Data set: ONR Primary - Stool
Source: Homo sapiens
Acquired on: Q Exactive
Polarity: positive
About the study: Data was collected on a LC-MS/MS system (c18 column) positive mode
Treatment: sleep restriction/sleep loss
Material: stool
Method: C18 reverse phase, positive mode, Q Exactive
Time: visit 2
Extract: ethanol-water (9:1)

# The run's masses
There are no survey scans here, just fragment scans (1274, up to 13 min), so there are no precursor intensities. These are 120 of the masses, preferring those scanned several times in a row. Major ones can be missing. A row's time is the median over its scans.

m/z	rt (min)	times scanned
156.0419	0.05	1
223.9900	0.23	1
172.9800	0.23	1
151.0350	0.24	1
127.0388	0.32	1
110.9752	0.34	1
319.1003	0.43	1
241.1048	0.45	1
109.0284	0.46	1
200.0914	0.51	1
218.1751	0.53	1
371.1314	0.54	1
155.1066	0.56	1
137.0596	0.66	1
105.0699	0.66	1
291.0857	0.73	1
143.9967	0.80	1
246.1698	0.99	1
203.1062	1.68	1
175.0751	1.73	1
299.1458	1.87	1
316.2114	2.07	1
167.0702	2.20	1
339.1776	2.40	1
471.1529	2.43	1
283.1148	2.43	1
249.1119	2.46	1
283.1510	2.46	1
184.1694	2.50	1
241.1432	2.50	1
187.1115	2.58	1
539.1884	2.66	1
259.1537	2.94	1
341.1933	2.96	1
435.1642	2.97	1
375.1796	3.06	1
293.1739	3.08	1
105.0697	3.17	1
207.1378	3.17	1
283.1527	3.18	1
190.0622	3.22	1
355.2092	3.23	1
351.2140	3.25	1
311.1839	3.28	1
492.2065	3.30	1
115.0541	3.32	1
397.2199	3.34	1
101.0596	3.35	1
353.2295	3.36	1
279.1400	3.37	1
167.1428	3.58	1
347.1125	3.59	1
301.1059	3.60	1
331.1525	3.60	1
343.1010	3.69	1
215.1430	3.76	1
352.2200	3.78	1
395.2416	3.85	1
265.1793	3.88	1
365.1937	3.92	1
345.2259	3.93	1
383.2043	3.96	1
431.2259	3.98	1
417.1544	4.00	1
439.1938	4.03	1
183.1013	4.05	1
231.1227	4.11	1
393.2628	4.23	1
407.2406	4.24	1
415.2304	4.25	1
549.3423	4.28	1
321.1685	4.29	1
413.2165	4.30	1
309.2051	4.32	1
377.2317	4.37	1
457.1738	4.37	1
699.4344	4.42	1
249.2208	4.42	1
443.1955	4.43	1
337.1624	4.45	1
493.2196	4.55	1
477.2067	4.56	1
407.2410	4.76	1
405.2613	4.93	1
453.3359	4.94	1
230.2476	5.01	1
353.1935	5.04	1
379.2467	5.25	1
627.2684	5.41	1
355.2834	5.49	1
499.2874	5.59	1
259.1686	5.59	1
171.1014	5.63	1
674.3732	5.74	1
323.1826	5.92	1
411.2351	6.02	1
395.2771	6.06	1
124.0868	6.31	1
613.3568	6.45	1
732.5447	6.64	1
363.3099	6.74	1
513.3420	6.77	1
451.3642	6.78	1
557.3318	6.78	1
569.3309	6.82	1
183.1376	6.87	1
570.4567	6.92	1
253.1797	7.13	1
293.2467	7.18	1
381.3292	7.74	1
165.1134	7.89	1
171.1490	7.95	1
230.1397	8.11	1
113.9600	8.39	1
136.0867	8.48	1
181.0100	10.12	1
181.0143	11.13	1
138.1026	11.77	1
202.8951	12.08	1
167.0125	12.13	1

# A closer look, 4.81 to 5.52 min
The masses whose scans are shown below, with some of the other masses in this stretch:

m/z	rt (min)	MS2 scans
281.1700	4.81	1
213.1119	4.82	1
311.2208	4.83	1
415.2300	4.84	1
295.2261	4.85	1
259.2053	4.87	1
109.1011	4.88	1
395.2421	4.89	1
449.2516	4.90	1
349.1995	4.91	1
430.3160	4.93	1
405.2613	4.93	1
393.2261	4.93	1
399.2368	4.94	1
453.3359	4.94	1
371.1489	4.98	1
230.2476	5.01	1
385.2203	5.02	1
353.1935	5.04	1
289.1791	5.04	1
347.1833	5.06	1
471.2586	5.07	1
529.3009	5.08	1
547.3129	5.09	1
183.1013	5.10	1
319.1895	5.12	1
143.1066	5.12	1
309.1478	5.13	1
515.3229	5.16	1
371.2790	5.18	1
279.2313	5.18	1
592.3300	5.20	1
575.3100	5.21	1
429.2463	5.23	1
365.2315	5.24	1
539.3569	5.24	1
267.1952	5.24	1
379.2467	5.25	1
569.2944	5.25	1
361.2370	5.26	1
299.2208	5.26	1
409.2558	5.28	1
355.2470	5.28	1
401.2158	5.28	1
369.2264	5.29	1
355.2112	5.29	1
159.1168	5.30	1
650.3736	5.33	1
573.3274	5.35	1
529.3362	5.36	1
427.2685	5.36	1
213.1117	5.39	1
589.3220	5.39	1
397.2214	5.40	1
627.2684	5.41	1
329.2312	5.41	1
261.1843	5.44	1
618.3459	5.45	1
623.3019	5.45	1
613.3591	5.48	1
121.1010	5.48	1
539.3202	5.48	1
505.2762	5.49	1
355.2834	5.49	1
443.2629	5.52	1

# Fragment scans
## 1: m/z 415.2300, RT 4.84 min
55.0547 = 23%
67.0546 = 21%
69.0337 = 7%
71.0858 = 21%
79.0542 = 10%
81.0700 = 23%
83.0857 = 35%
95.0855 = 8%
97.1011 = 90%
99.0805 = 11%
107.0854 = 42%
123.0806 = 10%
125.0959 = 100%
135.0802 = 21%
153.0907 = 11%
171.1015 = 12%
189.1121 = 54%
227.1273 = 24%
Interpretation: Composition C21H35O8+; not identified further.
Peak assignments:
- m/z 227.1273 C12H19O4+
- m/z 189.1121 C9H17O4+
- m/z 171.1015 C9H15O3+
- m/z 153.0907 C9H13O2+
- m/z 135.0802 C9H11O+
- m/z 125.0959 C8H13O+
- m/z 123.0806 C8H11O+
- m/z 107.0854 C8H11+
- m/z 99.0805 C6H11O+
- m/z 97.1011 C7H13+
- m/z 95.0855 C7H11+
- m/z 83.0857 C6H11+
- m/z 81.0700 C6H9+
- m/z 79.0542 C6H7+
- m/z 71.0858 C5H11+
- m/z 69.0337 C4H5O+
- m/z 67.0546 C5H7+
- m/z 55.0547 C4H7+

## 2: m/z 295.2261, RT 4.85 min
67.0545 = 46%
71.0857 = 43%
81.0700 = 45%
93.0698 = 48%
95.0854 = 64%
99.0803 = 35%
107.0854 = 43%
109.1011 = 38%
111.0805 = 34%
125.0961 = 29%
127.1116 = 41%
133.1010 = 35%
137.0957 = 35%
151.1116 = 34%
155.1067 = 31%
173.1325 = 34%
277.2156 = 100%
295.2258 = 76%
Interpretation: Composition C18H31O3+; not identified further.
Peak assignments:
- m/z 295.2258 C18H31O3+ (precursor)
- m/z 277.2156 C18H29O2+ (loss of H2O)
- m/z 155.1067 C9H15O2+
- m/z 151.1116 C10H15O+
- m/z 137.0957 C9H13O+
- m/z 133.1010 C10H13+
- m/z 127.1116 C8H15O+
- m/z 125.0961 C8H13O+
- m/z 111.0805 C7H11O+
- m/z 109.1011 C8H13+
- m/z 107.0854 C8H11+
- m/z 99.0803 C6H11O+
- m/z 95.0854 C7H11+
- m/z 93.0698 C7H9+
- m/z 81.0700 C6H9+
- m/z 71.0857 C5H11+
- m/z 67.0545 C5H7+

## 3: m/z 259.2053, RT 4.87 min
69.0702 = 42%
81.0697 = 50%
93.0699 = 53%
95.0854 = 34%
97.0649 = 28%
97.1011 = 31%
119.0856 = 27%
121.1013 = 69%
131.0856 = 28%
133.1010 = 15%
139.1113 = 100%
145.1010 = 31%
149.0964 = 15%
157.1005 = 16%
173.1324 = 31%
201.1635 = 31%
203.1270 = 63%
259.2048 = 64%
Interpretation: Composition C18H27O+; not identified further.
Peak assignments:
- m/z 259.2048 C18H27O+ (precursor)
- m/z 201.1635 C15H21+ (loss of C3H6O)
- m/z 173.1324 C13H17+ (loss of C5H10O)
- m/z 157.1005 C12H13+
- m/z 149.0964 C10H13O+
- m/z 145.1010 C11H13+
- m/z 139.1113 C9H15O+
- m/z 133.1010 C10H13+
- m/z 131.0856 C10H11+
- m/z 121.1013 C9H13+
- m/z 119.0856 C9H11+
- m/z 97.1011 C7H13+
- m/z 97.0649 C6H9O+
- m/z 95.0854 C7H11+
- m/z 93.0699 C7H9+
- m/z 81.0697 C6H9+
- m/z 69.0702 C5H9+

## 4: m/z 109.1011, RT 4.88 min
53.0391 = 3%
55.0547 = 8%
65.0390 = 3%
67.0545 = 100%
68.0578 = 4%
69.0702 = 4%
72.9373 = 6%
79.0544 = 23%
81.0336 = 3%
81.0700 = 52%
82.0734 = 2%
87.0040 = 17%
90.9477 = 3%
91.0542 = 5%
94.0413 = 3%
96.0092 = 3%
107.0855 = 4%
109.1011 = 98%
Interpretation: Composition C8H13+; not identified further.
Peak assignments:
- m/z 109.1011 C8H13+ (precursor)
- m/z 81.0700 C6H9+ (loss of C2H4)
- m/z 79.0544 C6H7+ (loss of C2H6)
- m/z 69.0702 C5H9+ (loss of C3H4)
- m/z 67.0545 C5H7+ (loss of C3H6)
- m/z 55.0547 C4H7+ (loss of C4H6)

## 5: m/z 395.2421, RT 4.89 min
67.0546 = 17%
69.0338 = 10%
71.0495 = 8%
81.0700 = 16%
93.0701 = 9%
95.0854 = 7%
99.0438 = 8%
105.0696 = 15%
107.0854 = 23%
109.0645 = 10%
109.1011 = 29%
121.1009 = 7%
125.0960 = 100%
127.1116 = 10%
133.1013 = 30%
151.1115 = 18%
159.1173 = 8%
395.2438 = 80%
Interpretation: Composition C22H35O6+; not identified further. Another ion of the same compound would help confirm this.
Peak assignments:
- m/z 395.2438 C22H35O6+ (precursor)
- m/z 159.1173 C12H15+
- m/z 151.1115 C10H15O+
- m/z 133.1013 C10H13+
- m/z 127.1116 C8H15O+
- m/z 125.0960 C8H13O+
- m/z 121.1009 C9H13+
- m/z 109.1011 C8H13+
- m/z 109.0645 C7H9O+
- m/z 107.0854 C8H11+
- m/z 105.0696 C8H9+
- m/z 99.0438 C5H7O2+
- m/z 95.0854 C7H11+
- m/z 93.0701 C7H9+
- m/z 81.0700 C6H9+
- m/z 71.0495 C4H7O+
- m/z 69.0338 C4H5O+
- m/z 67.0546 C5H7+

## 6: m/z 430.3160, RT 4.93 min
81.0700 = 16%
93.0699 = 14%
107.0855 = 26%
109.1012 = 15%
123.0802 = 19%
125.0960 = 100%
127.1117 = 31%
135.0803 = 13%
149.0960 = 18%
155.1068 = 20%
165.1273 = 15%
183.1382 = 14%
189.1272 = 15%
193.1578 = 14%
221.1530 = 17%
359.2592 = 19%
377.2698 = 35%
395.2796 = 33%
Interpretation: Ion C23H44NO6+, likely [M+NH4]+ of C23H40O6; structure open.
Peak assignments:
- m/z 395.2796 C23H39O5+ (loss of H2O + NH3)
- m/z 221.1530 C14H21O2+
- m/z 193.1578 C13H21O+
- m/z 189.1272 C13H17O+
- m/z 183.1382 C11H19O2+
- m/z 165.1273 C11H17O+
- m/z 155.1068 C9H15O2+
- m/z 149.0960 C10H13O+
- m/z 135.0803 C9H11O+
- m/z 127.1117 C8H15O+
- m/z 125.0960 C8H13O+
- m/z 123.0802 C8H11O+
- m/z 109.1012 C8H13+
- m/z 107.0855 C8H11+
- m/z 93.0699 C7H9+
- m/z 81.0700 C6H9+

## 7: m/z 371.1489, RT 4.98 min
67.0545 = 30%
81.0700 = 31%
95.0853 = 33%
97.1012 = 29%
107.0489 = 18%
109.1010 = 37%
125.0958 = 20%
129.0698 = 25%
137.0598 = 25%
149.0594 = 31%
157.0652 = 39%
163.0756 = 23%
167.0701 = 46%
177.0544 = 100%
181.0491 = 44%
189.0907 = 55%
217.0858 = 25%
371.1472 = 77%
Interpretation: Composition C21H23O6+; not identified further.
Peak assignments:
- m/z 371.1472 C21H23O6+ (precursor)
- m/z 217.0858 C13H13O3+
- m/z 189.0907 C12H13O2+
- m/z 181.0491 C9H9O4+
- m/z 177.0544 C10H9O3+
- m/z 167.0701 C9H11O3+
- m/z 163.0756 C10H11O2+
- m/z 157.0652 C11H9O+
- m/z 149.0594 C9H9O2+
- m/z 137.0598 C8H9O2+
- m/z 129.0698 C10H9+
- m/z 125.0958 C8H13O+
- m/z 109.1010 C8H13+
- m/z 107.0489 C7H7O+
- m/z 97.1012 C7H13+
- m/z 95.0853 C7H11+
- m/z 81.0700 C6H9+
- m/z 67.0545 C5H7+

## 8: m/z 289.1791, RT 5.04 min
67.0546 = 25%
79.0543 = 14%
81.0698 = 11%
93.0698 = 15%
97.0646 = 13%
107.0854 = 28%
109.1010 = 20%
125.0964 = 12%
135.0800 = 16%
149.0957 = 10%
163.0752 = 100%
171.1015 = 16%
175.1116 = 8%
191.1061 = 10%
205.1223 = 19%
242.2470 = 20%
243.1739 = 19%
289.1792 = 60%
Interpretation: Composition C18H25O3+; not identified further.
Peak assignments:
- m/z 289.1792 C18H25O3+ (precursor)
- m/z 243.1739 C17H23O+ (loss of CH2O2)
- m/z 205.1223 C13H17O2+ (loss of C5H8O)
- m/z 191.1061 C12H15O2+ (loss of C6H10O)
- m/z 175.1116 C12H15O+
- m/z 171.1015 C9H15O3+
- m/z 163.0752 C10H11O2+
- m/z 149.0957 C10H13O+
- m/z 135.0800 C9H11O+
- m/z 125.0964 C8H13O+
- m/z 109.1010 C8H13+
- m/z 107.0854 C8H11+
- m/z 97.0646 C6H9O+
- m/z 93.0698 C7H9+
- m/z 81.0698 C6H9+
- m/z 79.0543 C6H7+
- m/z 67.0546 C5H7+

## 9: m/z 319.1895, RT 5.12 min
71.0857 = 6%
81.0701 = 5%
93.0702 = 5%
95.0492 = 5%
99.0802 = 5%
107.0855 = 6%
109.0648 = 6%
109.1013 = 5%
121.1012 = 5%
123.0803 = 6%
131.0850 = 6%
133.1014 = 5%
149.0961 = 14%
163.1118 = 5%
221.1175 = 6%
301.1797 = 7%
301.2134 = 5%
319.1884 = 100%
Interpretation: Best ion formula, uncertain: C19H27O4+.
Peak assignments:
- m/z 319.1884 C19H27O4+ (precursor)
- m/z 301.1797 C19H25O3+ (loss of H2O)
- m/z 221.1175 C13H17O3+ (loss of C6H10O)
- m/z 163.1118 C11H15O+
- m/z 149.0961 C10H13O+
- m/z 133.1014 C10H13+
- m/z 131.0850 C10H11+
- m/z 123.0803 C8H11O+
- m/z 121.1012 C9H13+
- m/z 109.1013 C8H13+
- m/z 109.0648 C7H9O+
- m/z 107.0855 C8H11+
- m/z 99.0802 C6H11O+
- m/z 95.0492 C6H7O+
- m/z 93.0702 C7H9+
- m/z 81.0701 C6H9+
- m/z 71.0857 C5H11+

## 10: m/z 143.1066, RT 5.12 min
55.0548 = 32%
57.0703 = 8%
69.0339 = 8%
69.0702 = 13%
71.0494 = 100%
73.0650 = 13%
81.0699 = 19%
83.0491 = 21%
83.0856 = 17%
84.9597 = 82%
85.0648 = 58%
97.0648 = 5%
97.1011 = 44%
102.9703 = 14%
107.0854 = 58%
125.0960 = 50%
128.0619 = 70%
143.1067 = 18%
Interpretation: Composition C8H15O2+; not identified further.
Peak assignments:
- m/z 143.1067 C8H15O2+ (precursor)
- m/z 125.0960 C8H13O+ (loss of H2O)
- m/z 107.0854 C8H11+ (loss of 2 H2O)
- m/z 97.1011 C7H13+ (loss of CH2O2)
- m/z 97.0648 C6H9O+ (loss of C2H6O)
- m/z 85.0648 C5H9O+ (loss of C3H6O)
- m/z 83.0856 C6H11+ (loss of C2H4O2)
- m/z 83.0491 C5H7O+ (loss of C3H8O)
- m/z 81.0699 C6H9+ (loss of C2H6O2)
- m/z 73.0650 C4H9O+ (loss of C4H6O)
- m/z 71.0494 C4H7O+ (loss of C4H8O)
- m/z 69.0702 C5H9+ (loss of C3H6O2)
- m/z 69.0339 C4H5O+ (loss of C4H10O)
- m/z 57.0703 C4H9+ (loss of C4H6O2)
- m/z 55.0548 C4H7+ (loss of C4H8O2)

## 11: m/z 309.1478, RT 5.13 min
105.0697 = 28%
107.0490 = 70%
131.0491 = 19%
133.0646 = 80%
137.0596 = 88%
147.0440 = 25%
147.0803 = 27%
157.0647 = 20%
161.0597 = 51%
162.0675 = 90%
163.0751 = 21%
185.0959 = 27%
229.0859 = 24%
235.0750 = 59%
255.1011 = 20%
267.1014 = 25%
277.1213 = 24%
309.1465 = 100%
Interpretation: Composition C20H21O3+; not identified further.
Peak assignments:
- m/z 309.1465 C20H21O3+ (precursor)
- m/z 277.1213 C19H17O2+ (loss of CH4O)
- m/z 267.1014 C17H15O3+ (loss of C3H6)
- m/z 255.1011 C16H15O3+ (loss of C4H6)
- m/z 235.0750 C16H11O2+ (loss of C4H10O)
- m/z 229.0859 C14H13O3+ (loss of C6H8)
- m/z 185.0959 C13H13O+
- m/z 163.0751 C10H11O2+
- m/z 162.0675 C10H10O2+•
- m/z 161.0597 C10H9O2+
- m/z 157.0647 C11H9O+
- m/z 147.0803 C10H11O+
- m/z 147.0440 C9H7O2+
- m/z 137.0596 C8H9O2+
- m/z 133.0646 C9H9O+
- m/z 131.0491 C9H7O+
- m/z 107.0490 C7H7O+
- m/z 105.0697 C8H9+

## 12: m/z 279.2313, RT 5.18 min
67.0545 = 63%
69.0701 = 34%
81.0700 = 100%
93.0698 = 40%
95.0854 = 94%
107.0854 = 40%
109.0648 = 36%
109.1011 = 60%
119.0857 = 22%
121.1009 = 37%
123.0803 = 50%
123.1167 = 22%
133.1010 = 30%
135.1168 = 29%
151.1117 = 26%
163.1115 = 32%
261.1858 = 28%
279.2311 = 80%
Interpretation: Composition C18H31O2+; not identified further. Likely class: Fatty Acyls.
Peak assignments:
- m/z 279.2311 C18H31O2+ (precursor)
- m/z 163.1115 C11H15O+
- m/z 151.1117 C10H15O+
- m/z 135.1168 C10H15+
- m/z 133.1010 C10H13+
- m/z 123.1167 C9H15+
- m/z 123.0803 C8H11O+
- m/z 121.1009 C9H13+
- m/z 119.0857 C9H11+
- m/z 109.1011 C8H13+
- m/z 109.0648 C7H9O+
- m/z 107.0854 C8H11+
- m/z 95.0854 C7H11+
- m/z 93.0698 C7H9+
- m/z 81.0700 C6H9+
- m/z 69.0701 C5H9+
- m/z 67.0545 C5H7+

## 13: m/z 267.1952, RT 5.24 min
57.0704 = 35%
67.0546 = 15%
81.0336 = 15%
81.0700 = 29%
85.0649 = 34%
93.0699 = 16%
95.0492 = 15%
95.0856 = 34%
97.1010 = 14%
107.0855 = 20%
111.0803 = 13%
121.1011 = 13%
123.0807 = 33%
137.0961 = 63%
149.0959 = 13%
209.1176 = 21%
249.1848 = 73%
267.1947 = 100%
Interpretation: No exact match. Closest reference: FA 18:3;O2 ([M+H-H2O]+ 293.2111), shifted by -26.0157 (-C2H2). That gives C16H27O3+. Treat the relationship as a lead only.
Peak assignments:
- m/z 267.1947 C16H27O3+ (precursor)
- m/z 249.1848 C16H25O2+ (loss of H2O)
- m/z 149.0959 C10H13O+
- m/z 137.0961 C9H13O+
- m/z 123.0807 C8H11O+
- m/z 121.1011 C9H13+
- m/z 111.0803 C7H11O+
- m/z 107.0855 C8H11+
- m/z 97.1010 C7H13+
- m/z 95.0856 C7H11+
- m/z 95.0492 C6H7O+
- m/z 93.0699 C7H9+
- m/z 85.0649 C5H9O+
- m/z 81.0700 C6H9+
- m/z 81.0336 C5H5O+
- m/z 67.0546 C5H7+
- m/z 57.0704 C4H9+

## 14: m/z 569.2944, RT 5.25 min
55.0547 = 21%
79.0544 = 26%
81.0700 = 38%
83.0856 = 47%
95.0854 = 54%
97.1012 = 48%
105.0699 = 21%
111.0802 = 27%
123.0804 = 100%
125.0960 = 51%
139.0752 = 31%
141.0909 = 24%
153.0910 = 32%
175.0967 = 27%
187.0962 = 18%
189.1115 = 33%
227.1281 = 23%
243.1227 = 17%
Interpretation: Composition C29H45O11+; not identified further.
Peak assignments:
- m/z 243.1227 C12H19O5+
- m/z 227.1281 C12H19O4+
- m/z 189.1115 C9H17O4+
- m/z 187.0962 C9H15O4+
- m/z 175.0967 C8H15O4+
- m/z 153.0910 C9H13O2+
- m/z 141.0909 C8H13O2+
- m/z 139.0752 C8H11O2+
- m/z 125.0960 C8H13O+
- m/z 123.0804 C8H11O+
- m/z 111.0802 C7H11O+
- m/z 105.0699 C8H9+
- m/z 97.1012 C7H13+
- m/z 95.0854 C7H11+
- m/z 83.0856 C6H11+
- m/z 81.0700 C6H9+
- m/z 79.0544 C6H7+
- m/z 55.0547 C4H7+

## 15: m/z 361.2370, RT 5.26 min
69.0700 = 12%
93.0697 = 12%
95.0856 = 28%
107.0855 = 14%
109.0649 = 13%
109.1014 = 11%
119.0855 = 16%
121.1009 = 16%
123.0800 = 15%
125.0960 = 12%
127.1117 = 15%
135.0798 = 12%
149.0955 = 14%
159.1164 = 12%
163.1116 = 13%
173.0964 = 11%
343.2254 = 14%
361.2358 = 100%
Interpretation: Composition C22H33O4+; not identified further.
Peak assignments:
- m/z 361.2358 C22H33O4+ (precursor)
- m/z 173.0964 C12H13O+
- m/z 163.1116 C11H15O+
- m/z 159.1164 C12H15+
- m/z 149.0955 C10H13O+
- m/z 135.0798 C9H11O+
- m/z 127.1117 C8H15O+
- m/z 125.0960 C8H13O+
- m/z 123.0800 C8H11O+
- m/z 121.1009 C9H13+
- m/z 119.0855 C9H11+
- m/z 109.1014 C8H13+
- m/z 109.0649 C7H9O+
- m/z 107.0855 C8H11+
- m/z 95.0856 C7H11+
- m/z 93.0697 C7H9+
- m/z 69.0700 C5H9+

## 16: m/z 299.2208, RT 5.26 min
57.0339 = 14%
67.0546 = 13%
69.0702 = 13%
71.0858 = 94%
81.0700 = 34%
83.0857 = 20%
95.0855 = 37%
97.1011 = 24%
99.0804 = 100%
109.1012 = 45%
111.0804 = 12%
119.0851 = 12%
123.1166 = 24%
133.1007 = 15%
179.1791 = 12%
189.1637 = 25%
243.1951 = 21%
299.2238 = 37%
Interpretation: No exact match. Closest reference: MG 12:0 ([M+H-H2O]+ 257.2111), shifted by +42.0106 (+C2H2O). That gives C17H31O4+. The scaffold is a hypothesis.
Peak assignments:
- m/z 299.2238 C17H31O4+ (precursor)
- m/z 243.1951 C14H27O3+ (loss of C3H4O)
- m/z 133.1007 C10H13+
- m/z 123.1166 C9H15+
- m/z 119.0851 C9H11+
- m/z 111.0804 C7H11O+
- m/z 109.1012 C8H13+
- m/z 99.0804 C6H11O+
- m/z 97.1011 C7H13+
- m/z 95.0855 C7H11+
- m/z 83.0857 C6H11+
- m/z 81.0700 C6H9+
- m/z 71.0858 C5H11+
- m/z 69.0702 C5H9+
- m/z 67.0546 C5H7+
- m/z 57.0339 C3H5O+

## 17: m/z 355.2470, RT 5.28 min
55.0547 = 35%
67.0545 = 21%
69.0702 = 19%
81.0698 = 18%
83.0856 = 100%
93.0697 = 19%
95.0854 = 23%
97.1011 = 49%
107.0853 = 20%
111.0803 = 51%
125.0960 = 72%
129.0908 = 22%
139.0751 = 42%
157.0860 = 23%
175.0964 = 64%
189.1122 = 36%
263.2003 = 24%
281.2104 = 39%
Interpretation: Composition C20H35O5+; not identified further.
Peak assignments:
- m/z 281.2104 C17H29O3+ (loss of C3H6O2)
- m/z 263.2003 C17H27O2+ (loss of C3H8O3)
- m/z 189.1122 C9H17O4+
- m/z 175.0964 C8H15O4+
- m/z 157.0860 C8H13O3+
- m/z 139.0751 C8H11O2+
- m/z 129.0908 C7H13O2+
- m/z 125.0960 C8H13O+
- m/z 111.0803 C7H11O+
- m/z 107.0853 C8H11+
- m/z 97.1011 C7H13+
- m/z 95.0854 C7H11+
- m/z 93.0697 C7H9+
- m/z 83.0856 C6H11+
- m/z 81.0698 C6H9+
- m/z 69.0702 C5H9+
- m/z 67.0545 C5H7+
- m/z 55.0547 C4H7+

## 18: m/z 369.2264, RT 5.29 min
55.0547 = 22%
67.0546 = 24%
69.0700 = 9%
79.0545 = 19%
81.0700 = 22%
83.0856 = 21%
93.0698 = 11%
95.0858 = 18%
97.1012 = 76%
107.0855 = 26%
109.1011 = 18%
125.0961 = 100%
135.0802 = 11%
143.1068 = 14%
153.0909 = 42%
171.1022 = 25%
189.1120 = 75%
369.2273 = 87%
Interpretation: Composition C20H33O6+; not identified further.
Peak assignments:
- m/z 369.2273 C20H33O6+ (precursor)
- m/z 189.1120 C9H17O4+
- m/z 171.1022 C9H15O3+
- m/z 153.0909 C9H13O2+
- m/z 143.1068 C8H15O2+
- m/z 135.0802 C9H11O+
- m/z 125.0961 C8H13O+
- m/z 109.1011 C8H13+
- m/z 107.0855 C8H11+
- m/z 97.1012 C7H13+
- m/z 95.0858 C7H11+
- m/z 93.0698 C7H9+
- m/z 83.0856 C6H11+
- m/z 81.0700 C6H9+
- m/z 79.0545 C6H7+
- m/z 69.0700 C5H9+
- m/z 67.0546 C5H7+
- m/z 55.0547 C4H7+

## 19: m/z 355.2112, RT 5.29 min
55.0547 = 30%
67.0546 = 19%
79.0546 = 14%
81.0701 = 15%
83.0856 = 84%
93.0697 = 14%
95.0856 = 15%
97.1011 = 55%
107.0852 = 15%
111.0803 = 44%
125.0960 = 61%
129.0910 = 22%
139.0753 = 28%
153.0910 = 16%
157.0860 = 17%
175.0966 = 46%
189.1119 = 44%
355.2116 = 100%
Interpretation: Best ion formula, uncertain: C19H31O6+.
Peak assignments:
- m/z 355.2116 C19H31O6+ (precursor)
- m/z 189.1119 C9H17O4+
- m/z 175.0966 C8H15O4+
- m/z 157.0860 C8H13O3+
- m/z 153.0910 C9H13O2+
- m/z 139.0753 C8H11O2+
- m/z 129.0910 C7H13O2+
- m/z 125.0960 C8H13O+
- m/z 111.0803 C7H11O+
- m/z 107.0852 C8H11+
- m/z 97.1011 C7H13+
- m/z 95.0856 C7H11+
- m/z 93.0697 C7H9+
- m/z 83.0856 C6H11+
- m/z 81.0701 C6H9+
- m/z 79.0546 C6H7+
- m/z 67.0546 C5H7+
- m/z 55.0547 C4H7+

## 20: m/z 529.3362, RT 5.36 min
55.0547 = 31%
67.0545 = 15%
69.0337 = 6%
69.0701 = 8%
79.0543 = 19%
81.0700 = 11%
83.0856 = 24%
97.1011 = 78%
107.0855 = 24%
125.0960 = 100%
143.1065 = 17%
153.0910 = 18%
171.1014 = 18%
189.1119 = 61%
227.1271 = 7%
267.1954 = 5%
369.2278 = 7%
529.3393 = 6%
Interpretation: Best ion formula, uncertain: C28H49O9+. Another ion of the same compound would help confirm this.
Peak assignments:
- m/z 529.3393 C28H49O9+ (precursor)
- m/z 369.2278 C20H33O6+
- m/z 267.1954 C16H27O3+
- m/z 227.1271 C12H19O4+
- m/z 189.1119 C9H17O4+
- m/z 171.1014 C9H15O3+
- m/z 153.0910 C9H13O2+
- m/z 143.1065 C8H15O2+
- m/z 125.0960 C8H13O+
- m/z 107.0855 C8H11+
- m/z 97.1011 C7H13+
- m/z 83.0856 C6H11+
- m/z 81.0700 C6H9+
- m/z 79.0543 C6H7+
- m/z 69.0701 C5H9+
- m/z 69.0337 C4H5O+
- m/z 67.0545 C5H7+
- m/z 55.0547 C4H7+

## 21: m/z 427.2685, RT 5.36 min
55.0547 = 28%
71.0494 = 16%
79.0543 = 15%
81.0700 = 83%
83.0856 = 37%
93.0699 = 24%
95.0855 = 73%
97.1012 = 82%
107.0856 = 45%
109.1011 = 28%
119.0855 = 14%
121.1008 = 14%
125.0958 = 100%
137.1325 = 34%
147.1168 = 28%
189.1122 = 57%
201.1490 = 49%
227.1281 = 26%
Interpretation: Ion C23H39O7+, likely [M+H]+ of C23H38O7; structure open.
Peak assignments:
- m/z 227.1281 C12H19O4+
- m/z 201.1490 C11H21O3+
- m/z 189.1122 C9H17O4+
- m/z 147.1168 C11H15+
- m/z 137.1325 C10H17+
- m/z 125.0958 C8H13O+
- m/z 121.1008 C9H13+
- m/z 119.0855 C9H11+
- m/z 109.1011 C8H13+
- m/z 107.0856 C8H11+
- m/z 97.1012 C7H13+
- m/z 95.0855 C7H11+
- m/z 93.0699 C7H9+
- m/z 83.0856 C6H11+
- m/z 81.0700 C6H9+
- m/z 79.0543 C6H7+
- m/z 71.0494 C4H7O+
- m/z 55.0547 C4H7+

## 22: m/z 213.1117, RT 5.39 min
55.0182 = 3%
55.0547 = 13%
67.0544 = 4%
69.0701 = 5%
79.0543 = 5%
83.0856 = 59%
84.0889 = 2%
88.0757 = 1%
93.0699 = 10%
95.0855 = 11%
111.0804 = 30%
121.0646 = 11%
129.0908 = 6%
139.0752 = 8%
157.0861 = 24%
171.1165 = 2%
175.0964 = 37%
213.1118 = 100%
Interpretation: Composition C11H17O4+; not identified further.
Peak assignments:
- m/z 213.1118 C11H17O4+ (precursor)
- m/z 175.0964 C8H15O4+ (loss of C3H2)
- m/z 157.0861 C8H13O3+ (loss of C3H4O)
- m/z 139.0752 C8H11O2+ (loss of C3H6O2)
- m/z 129.0908 C7H13O2+ (loss of C4H4O2)
- m/z 121.0646 C8H9O+ (loss of C3H8O3)
- m/z 111.0804 C7H11O+
- m/z 95.0855 C7H11+
- m/z 93.0699 C7H9+
- m/z 83.0856 C6H11+
- m/z 79.0543 C6H7+
- m/z 69.0701 C5H9+
- m/z 67.0544 C5H7+
- m/z 55.0547 C4H7+
- m/z 55.0182 C3H3O+
Possible structures (probability):
- 8-oxo-8-prop-2-ynoxyoctanoic acid, C#CCOC(=O)CCCCCCC(=O)O as [M+H]+: 26%
- 8-(oxiran-2-ylmethoxy)-8-oxooctanoic acid, O=C(O)CCCCCCC(=O)OCC1CO1 as [M+H-H2O]+: 12%
- other: 62%

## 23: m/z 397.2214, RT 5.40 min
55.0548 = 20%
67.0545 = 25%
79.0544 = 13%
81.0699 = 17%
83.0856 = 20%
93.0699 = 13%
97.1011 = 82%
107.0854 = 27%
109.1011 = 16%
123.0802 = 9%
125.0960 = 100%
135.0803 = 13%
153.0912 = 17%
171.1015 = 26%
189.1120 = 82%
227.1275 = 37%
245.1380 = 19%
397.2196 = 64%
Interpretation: Best ion formula, uncertain: C21H33O7+. Another ion of the same compound would help confirm this.
Peak assignments:
- m/z 397.2196 C21H33O7+ (precursor)
- m/z 245.1380 C12H21O5+
- m/z 227.1275 C12H19O4+
- m/z 189.1120 C9H17O4+
- m/z 171.1015 C9H15O3+
- m/z 153.0912 C9H13O2+
- m/z 135.0803 C9H11O+
- m/z 125.0960 C8H13O+
- m/z 123.0802 C8H11O+
- m/z 109.1011 C8H13+
- m/z 107.0854 C8H11+
- m/z 97.1011 C7H13+
- m/z 93.0699 C7H9+
- m/z 83.0856 C6H11+
- m/z 81.0699 C6H9+
- m/z 79.0544 C6H7+
- m/z 67.0545 C5H7+
- m/z 55.0548 C4H7+

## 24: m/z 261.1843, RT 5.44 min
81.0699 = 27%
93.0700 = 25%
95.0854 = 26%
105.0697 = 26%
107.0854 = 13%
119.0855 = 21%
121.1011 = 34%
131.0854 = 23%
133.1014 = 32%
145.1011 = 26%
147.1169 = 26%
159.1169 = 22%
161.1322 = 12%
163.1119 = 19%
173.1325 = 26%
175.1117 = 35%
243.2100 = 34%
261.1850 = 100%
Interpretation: Composition C17H25O2+; not identified further.
Peak assignments:
- m/z 261.1850 C17H25O2+ (precursor)
- m/z 175.1117 C12H15O+ (loss of C5H10O)
- m/z 173.1325 C13H17+ (loss of C4H8O2)
- m/z 163.1119 C11H15O+ (loss of C6H10O)
- m/z 161.1322 C12H17+
- m/z 159.1169 C12H15+
- m/z 147.1169 C11H15+
- m/z 145.1011 C11H13+
- m/z 133.1014 C10H13+
- m/z 131.0854 C10H11+
- m/z 121.1011 C9H13+
- m/z 119.0855 C9H11+
- m/z 107.0854 C8H11+
- m/z 105.0697 C8H9+
- m/z 95.0854 C7H11+
- m/z 93.0700 C7H9+
- m/z 81.0699 C6H9+

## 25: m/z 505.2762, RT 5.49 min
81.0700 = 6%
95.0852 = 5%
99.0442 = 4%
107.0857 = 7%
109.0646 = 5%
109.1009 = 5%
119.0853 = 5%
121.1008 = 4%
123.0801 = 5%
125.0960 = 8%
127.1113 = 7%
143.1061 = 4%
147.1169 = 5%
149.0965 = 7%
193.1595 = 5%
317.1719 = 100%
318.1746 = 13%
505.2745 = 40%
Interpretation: Ion C26H42NaO8+, likely [M+Na]+ of C26H42O8; structure open.
Peak assignments:
- m/z 505.2745 C26H42NaO8+ (precursor)
- m/z 317.1719 C17H26NaO4+
- m/z 193.1595 C13H21O+
- m/z 149.0965 C10H13O+
- m/z 147.1169 C11H15+
- m/z 143.1061 C8H15O2+
- m/z 127.1113 C8H15O+
- m/z 125.0960 C8H13O+
- m/z 123.0801 C8H11O+
- m/z 121.1008 C9H13+
- m/z 119.0853 C9H11+
- m/z 109.1009 C8H13+
- m/z 109.0646 C7H9O+
- m/z 107.0857 C8H11+
- m/z 99.0442 C5H7O2+
- m/z 95.0852 C7H11+
- m/z 81.0700 C6H9+

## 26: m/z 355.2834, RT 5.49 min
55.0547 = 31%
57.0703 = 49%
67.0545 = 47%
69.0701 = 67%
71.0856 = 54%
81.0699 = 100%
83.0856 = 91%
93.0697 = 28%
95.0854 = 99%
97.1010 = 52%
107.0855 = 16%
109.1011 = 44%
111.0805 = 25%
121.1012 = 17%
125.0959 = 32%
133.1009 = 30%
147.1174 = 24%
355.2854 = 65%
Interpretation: Ion C21H39O4+, likely [M+H]+ of C21H38O4; structure open.
Peak assignments:
- m/z 355.2854 C21H39O4+ (precursor)
- m/z 147.1174 C11H15+
- m/z 133.1009 C10H13+
- m/z 125.0959 C8H13O+
- m/z 121.1012 C9H13+
- m/z 111.0805 C7H11O+
- m/z 109.1011 C8H13+
- m/z 107.0855 C8H11+
- m/z 97.1010 C7H13+
- m/z 95.0854 C7H11+
- m/z 93.0697 C7H9+
- m/z 83.0856 C6H11+
- m/z 81.0699 C6H9+
- m/z 71.0856 C5H11+
- m/z 69.0701 C5H9+
- m/z 67.0545 C5H7+
- m/z 57.0703 C4H9+
- m/z 55.0547 C4H7+

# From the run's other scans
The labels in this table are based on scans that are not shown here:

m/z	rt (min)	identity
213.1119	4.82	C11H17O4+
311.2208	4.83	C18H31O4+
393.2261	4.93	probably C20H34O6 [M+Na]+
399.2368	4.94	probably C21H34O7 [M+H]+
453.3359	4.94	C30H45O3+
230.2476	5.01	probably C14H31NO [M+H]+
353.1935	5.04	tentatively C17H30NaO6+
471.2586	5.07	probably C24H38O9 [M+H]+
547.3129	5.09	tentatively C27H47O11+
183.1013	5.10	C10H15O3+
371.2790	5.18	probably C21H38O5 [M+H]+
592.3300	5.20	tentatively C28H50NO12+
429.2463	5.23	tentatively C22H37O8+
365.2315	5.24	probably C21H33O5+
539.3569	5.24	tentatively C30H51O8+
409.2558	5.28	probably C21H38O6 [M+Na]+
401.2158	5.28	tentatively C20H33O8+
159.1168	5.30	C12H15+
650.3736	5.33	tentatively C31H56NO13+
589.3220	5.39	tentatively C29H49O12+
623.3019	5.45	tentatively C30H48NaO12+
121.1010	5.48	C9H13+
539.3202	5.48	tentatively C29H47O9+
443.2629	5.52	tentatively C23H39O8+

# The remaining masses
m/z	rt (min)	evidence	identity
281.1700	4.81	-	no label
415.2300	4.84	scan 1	C21H35O8+
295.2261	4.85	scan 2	C18H31O3+
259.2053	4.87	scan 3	C18H27O+
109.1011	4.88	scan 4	C8H13+
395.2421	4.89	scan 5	probably C22H35O6+
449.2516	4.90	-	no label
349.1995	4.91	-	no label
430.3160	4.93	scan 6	probably C23H40O6 [M+NH4]+
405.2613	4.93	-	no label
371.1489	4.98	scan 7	C21H23O6+
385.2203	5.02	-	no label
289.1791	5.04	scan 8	C18H25O3+
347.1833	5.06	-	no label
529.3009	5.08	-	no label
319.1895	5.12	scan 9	tentatively C19H27O4+
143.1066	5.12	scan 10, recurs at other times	C8H15O2+ (perhaps background, or a peak's tail)
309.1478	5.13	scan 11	C20H21O3+
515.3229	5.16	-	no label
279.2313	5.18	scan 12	C18H31O2+
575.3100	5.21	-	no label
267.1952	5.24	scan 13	C16H27O3+
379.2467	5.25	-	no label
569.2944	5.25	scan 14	C29H45O11+
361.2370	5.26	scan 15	C22H33O4+
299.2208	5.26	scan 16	C17H31O4+
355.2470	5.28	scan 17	C20H35O5+
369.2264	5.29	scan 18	C20H33O6+
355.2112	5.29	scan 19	tentatively C19H31O6+
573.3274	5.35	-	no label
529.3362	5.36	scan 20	tentatively C28H49O9+
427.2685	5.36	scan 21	probably C23H38O7 [M+H]+
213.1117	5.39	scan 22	C11H17O4+
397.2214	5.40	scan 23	tentatively C21H33O7+
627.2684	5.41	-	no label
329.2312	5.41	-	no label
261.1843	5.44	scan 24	C17H25O2+
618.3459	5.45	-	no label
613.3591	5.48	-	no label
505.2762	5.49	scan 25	probably C26H42O8 [M+Na]+
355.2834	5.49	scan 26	probably C21H38O4 [M+H]+